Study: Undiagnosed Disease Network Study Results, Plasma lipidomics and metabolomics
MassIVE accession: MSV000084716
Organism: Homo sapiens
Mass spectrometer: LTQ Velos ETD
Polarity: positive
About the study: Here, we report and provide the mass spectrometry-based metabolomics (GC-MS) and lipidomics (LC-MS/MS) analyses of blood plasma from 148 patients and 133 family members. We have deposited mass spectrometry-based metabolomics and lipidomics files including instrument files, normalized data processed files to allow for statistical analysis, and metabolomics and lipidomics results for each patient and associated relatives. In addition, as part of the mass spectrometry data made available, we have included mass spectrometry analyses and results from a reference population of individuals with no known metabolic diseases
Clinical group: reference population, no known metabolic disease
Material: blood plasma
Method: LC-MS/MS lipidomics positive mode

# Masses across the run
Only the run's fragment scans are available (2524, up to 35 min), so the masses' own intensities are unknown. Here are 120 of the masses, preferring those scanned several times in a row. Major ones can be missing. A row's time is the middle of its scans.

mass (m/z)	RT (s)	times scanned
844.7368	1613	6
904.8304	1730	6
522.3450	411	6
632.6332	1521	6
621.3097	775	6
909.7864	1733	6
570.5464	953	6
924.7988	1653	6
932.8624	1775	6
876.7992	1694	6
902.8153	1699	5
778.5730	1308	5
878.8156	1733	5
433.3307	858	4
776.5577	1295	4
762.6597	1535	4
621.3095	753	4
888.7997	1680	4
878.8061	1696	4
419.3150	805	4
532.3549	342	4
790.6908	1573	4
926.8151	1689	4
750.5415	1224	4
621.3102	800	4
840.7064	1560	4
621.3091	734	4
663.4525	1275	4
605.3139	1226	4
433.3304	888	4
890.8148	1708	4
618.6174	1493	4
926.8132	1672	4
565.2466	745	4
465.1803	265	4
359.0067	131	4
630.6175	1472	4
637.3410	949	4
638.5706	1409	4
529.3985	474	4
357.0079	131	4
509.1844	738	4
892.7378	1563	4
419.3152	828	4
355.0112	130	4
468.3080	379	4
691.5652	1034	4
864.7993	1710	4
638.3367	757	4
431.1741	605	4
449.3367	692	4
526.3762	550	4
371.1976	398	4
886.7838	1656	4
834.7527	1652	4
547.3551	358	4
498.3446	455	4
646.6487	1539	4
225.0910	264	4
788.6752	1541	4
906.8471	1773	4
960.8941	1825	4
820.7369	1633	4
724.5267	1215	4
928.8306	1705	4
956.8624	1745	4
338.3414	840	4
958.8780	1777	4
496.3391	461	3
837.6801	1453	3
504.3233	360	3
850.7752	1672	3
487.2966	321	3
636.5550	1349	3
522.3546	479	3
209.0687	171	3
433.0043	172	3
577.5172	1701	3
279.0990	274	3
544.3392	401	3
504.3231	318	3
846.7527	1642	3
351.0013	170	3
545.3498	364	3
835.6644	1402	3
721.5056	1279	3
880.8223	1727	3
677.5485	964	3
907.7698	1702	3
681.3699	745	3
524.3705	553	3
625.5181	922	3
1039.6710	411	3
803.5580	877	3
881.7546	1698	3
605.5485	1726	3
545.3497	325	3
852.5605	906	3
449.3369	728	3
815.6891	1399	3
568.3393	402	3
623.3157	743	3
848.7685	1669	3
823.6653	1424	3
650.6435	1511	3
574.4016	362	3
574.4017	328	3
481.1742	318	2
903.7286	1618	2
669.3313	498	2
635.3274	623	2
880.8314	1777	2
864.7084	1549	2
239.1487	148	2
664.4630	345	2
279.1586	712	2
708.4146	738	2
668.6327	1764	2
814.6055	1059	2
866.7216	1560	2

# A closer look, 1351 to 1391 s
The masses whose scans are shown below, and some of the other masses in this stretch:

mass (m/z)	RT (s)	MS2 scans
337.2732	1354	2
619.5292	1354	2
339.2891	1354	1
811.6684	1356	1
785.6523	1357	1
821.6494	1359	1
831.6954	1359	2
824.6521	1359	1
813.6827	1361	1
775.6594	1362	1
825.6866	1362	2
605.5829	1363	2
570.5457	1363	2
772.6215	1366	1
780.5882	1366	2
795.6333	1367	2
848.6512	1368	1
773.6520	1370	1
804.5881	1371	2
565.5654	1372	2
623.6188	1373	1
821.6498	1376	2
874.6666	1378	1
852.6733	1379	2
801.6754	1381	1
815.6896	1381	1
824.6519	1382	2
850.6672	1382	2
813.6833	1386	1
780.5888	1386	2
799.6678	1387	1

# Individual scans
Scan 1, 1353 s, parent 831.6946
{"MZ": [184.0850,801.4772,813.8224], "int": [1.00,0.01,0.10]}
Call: Ion C47H96N2O7P+, likely [M+H]+ of C47H95N2O7P; structure open. A better scan would help confirm this. Confidence 0.76.

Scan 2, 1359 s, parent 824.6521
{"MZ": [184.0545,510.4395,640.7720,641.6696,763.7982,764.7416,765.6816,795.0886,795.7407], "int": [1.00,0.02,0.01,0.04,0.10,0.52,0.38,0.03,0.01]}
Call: Ion formula C48H91NO7P+; adduct and structure open. A better scan would help confirm this. Much of the strong signal is not assigned to this ion.

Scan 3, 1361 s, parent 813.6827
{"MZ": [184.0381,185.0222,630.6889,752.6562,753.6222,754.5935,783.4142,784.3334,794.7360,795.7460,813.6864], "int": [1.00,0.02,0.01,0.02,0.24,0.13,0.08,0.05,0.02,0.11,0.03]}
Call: Ion formula C47H94N2O6P+; adduct and structure open. A better scan would help confirm this.

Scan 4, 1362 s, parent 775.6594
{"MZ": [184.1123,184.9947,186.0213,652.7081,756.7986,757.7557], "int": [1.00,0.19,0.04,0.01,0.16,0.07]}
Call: A weak lead: PE-Cer 42:1;O2, C44H89N2O6P, [M+H]+. What was isolated is the M+2 isotope of that ion. Confidence 0.52.

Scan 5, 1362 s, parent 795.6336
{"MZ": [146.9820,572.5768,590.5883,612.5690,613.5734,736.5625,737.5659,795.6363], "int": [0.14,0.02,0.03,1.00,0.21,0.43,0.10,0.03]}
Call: Ion C44H89N2NaO6P+, likely [M+Na]+ of C44H89N2O6P; structure open. Confidence 0.78. Likely class: Sphingolipids.
Fragment ions:
- m/z 795.6363 C44H89N2NaO6P+ precursor
- m/z 736.5625 C41H80NNaO6P+ (C3H9N lost)
- m/z 146.9820 C2H5NaO4P+

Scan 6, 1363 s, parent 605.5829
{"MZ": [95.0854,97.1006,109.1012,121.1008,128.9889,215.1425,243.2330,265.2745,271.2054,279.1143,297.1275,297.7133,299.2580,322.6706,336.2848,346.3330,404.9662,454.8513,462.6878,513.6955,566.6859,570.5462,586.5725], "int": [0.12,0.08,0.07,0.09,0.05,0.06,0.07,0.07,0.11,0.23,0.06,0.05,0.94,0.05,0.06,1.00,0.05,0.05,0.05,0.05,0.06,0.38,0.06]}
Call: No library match. No formula scored well. Neutral losses: H2O + NH3 to 570.5462. Fragments with one fitting formula: 121.1008 C9H13+, 109.1012 C8H13+, 97.1006 C7H13+, 95.0854 C7H11+.

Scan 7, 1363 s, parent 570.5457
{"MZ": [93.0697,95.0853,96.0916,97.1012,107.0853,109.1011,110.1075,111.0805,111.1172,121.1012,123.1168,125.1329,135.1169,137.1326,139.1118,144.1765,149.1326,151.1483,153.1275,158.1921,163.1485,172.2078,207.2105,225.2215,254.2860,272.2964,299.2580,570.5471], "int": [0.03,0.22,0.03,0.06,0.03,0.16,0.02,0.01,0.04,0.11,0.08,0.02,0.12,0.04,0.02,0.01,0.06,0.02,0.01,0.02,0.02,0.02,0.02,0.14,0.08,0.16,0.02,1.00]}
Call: Best ion formula, uncertain: C35H72NO4+. A better scan would help confirm this. Confidence 0.76.
Fragment ions:
- m/z 570.5471 C35H72NO4+ precursor
- m/z 299.2580 C18H35O3+
- m/z 225.2215 C15H29O+
- m/z 207.2105 C15H27+
- m/z 163.1485 C12H19+
- m/z 153.1275 C10H17O+
- m/z 151.1483 C11H19+
- m/z 149.1326 C11H17+
- m/z 139.1118 C9H15O+
- m/z 137.1326 C10H17+
- m/z 135.1169 C10H15+
- m/z 125.1329 C9H17+
- m/z 123.1168 C9H15+
- m/z 121.1012 C9H13+
- m/z 111.1172 C8H15+
- m/z 111.0805 C7H11O+
- m/z 109.1011 C8H13+
- m/z 107.0853 C8H11+
- m/z 97.1012 C7H13+
- m/z 95.0853 C7H11+
- m/z 93.0697 C7H9+

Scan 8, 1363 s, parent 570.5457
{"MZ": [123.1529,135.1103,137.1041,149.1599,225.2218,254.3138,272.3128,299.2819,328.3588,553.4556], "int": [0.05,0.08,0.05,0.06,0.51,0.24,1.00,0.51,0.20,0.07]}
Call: Best ion formula, uncertain: C35H72NO4+.

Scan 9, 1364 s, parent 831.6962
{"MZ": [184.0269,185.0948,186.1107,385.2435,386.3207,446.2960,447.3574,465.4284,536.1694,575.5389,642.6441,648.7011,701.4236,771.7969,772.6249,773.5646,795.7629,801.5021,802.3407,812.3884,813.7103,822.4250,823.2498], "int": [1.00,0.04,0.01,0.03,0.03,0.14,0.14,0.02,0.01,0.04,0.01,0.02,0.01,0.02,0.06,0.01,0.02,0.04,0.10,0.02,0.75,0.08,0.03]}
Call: Best ion formula, uncertain: C47H96N2O7P+. A better scan would help confirm this.

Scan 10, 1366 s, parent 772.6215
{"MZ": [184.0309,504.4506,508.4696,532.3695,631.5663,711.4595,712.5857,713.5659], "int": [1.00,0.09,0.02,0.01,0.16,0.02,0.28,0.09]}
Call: Likely the lipid PC O-36:2 (C44H86NO7P, [M+H]+). Confidence 0.71.
Fragment ions:
- m/z 631.5663 C41H75O4+

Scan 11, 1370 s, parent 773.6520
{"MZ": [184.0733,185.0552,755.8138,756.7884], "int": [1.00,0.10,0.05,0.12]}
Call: Comes out with scan 5, and together they fit one molecule, C44H89N2O6P, as [M+Na]+ there and [M+H]+ here. So this ion is probably C44H90N2O6P+.
Fragment ions:
- m/z 184.0733 C5H15NO4P+

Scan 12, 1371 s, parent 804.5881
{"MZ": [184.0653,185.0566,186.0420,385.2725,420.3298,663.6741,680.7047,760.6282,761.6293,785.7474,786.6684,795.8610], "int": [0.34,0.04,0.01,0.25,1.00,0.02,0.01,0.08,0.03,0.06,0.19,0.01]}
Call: Best ion formula, uncertain: C47H83NO7P+.

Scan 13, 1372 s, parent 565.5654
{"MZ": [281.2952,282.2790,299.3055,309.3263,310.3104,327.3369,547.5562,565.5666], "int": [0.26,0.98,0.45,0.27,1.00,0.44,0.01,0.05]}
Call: Ion formula C36H73N2O2+; adduct and structure open. Confidence 1.00. Likely class: Fatty Acyls.
Fragment ions:
- m/z 565.5666 C36H73N2O2+ precursor
- m/z 327.3369 C20H43N2O+
- m/z 310.3104 C20H40NO+
- m/z 309.3263 C20H41N2+
- m/z 299.3055 C18H39N2O+
- m/z 282.2790 C18H36NO+
- m/z 281.2952 C18H37N2+

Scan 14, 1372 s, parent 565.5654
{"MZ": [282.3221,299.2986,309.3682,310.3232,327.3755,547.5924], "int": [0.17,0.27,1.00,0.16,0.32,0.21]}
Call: Ion formula C36H73N2O2+; adduct and structure open. A better scan would help confirm this. Much of the strong signal is not assigned to this ion.

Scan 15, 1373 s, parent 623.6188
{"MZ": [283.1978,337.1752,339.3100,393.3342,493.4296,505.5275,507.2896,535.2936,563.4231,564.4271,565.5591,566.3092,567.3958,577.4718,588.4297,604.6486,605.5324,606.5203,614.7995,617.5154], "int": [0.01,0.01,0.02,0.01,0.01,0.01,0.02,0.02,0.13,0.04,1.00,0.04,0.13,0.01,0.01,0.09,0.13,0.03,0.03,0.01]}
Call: Likely inorganic or metal-containing ion. A better scan would help confirm this. Confidence 0.78.

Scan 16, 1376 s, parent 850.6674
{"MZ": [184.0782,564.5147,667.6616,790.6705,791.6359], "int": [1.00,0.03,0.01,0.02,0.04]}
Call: Ion formula C50H93NO7P+; adduct and structure open. A better scan would help confirm this. Much of the strong signal is not assigned to this ion.

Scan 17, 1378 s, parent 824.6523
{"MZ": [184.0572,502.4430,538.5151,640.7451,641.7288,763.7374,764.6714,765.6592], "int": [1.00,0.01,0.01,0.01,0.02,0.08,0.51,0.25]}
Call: Best ion formula, uncertain: C48H91NO7P+. A better scan would help confirm this.

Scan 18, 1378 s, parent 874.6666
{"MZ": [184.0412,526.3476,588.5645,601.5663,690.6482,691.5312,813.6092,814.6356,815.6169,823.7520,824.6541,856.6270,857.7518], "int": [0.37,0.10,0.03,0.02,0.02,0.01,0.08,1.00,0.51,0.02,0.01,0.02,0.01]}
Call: Best ion formula, uncertain: C52H93NO7P+. A better scan would help confirm this. Much of the strong signal is not assigned to this ion.

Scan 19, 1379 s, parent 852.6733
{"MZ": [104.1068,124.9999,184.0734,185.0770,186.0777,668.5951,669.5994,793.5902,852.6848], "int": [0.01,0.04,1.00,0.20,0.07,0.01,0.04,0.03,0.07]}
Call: Likely the lipid PC O-42:5 (C50H92NO7P, [M+H]+). What was isolated is the M+2 isotope of that ion. Confidence 0.75.

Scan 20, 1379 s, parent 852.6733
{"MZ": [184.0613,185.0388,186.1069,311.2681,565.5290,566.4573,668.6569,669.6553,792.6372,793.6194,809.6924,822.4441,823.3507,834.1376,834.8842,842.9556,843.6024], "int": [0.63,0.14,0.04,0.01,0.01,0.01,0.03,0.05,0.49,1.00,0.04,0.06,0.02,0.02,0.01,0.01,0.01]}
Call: Best ion formula, uncertain: C50H93NO7P+. What was isolated is the M+2 isotope of that ion. Confidence 0.74.

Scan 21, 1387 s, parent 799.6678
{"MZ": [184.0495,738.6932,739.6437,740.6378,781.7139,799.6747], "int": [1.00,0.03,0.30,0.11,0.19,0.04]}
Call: Likely the lipid SM 41:2;O2 (C46H91N2O6P, [M+H]+). A better scan would help confirm this. Confidence 0.78.

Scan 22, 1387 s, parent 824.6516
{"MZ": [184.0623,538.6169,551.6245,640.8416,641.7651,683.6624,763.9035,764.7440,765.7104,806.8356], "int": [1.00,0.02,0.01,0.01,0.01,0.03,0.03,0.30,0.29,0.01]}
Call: Best ion formula, uncertain: C48H91NO7P+. A better scan would help confirm this. Much of the strong signal is not assigned to this ion.

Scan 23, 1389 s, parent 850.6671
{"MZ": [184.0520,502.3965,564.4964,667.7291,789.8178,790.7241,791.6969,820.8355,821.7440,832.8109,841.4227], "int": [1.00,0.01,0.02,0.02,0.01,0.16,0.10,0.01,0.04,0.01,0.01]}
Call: Likely the lipid PC O-42:5 (C50H92NO7P, [M+H]+). A better scan would help confirm this. Confidence 0.75.

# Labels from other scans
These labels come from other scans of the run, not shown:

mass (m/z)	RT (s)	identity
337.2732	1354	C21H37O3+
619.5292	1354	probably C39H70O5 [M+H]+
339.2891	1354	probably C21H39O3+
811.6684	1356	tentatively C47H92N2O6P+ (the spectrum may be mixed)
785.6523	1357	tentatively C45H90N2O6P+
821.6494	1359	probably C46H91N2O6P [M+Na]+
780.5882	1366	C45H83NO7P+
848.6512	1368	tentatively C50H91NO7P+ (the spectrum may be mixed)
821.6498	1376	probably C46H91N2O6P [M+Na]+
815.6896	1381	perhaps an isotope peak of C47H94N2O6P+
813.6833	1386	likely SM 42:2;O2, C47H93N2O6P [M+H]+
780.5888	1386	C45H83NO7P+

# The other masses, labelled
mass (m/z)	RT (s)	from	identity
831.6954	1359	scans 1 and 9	probably C47H95N2O7P [M+H]+
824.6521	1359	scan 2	probably C48H91NO7P+ (the spectrum may be mixed)
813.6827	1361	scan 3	probably C47H94N2O6P+
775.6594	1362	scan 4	perhaps an isotope peak of C44H90N2O6P+
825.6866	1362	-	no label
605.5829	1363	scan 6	no label
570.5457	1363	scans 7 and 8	tentatively C35H72NO4+
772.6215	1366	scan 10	likely PC O-36:2, C44H86NO7P [M+H]+
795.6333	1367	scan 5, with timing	probably [M+Na]+ of the molecule that gives 773.6520 (C44H89N2O6P)
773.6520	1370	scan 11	probably C44H89N2O6P [M+H]+
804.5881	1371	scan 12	tentatively C47H83NO7P+
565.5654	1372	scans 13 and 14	C36H73N2O2+
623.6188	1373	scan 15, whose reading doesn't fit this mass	no label
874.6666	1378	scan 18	tentatively C52H93NO7P+ (the spectrum may be mixed)
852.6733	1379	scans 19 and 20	perhaps an isotope peak of C50H93NO7P+
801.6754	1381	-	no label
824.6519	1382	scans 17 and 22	tentatively C48H91NO7P+
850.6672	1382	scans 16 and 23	likely PC O-42:5, C50H92NO7P [M+H]+
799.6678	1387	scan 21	likely SM 41:2;O2, C46H91N2O6P [M+H]+

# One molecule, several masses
- At 1370 s, 2 masses probably come from one molecule, C44H89N2O6P: 773.6520 [M+H]+ and 795.6333 [M+Na]+.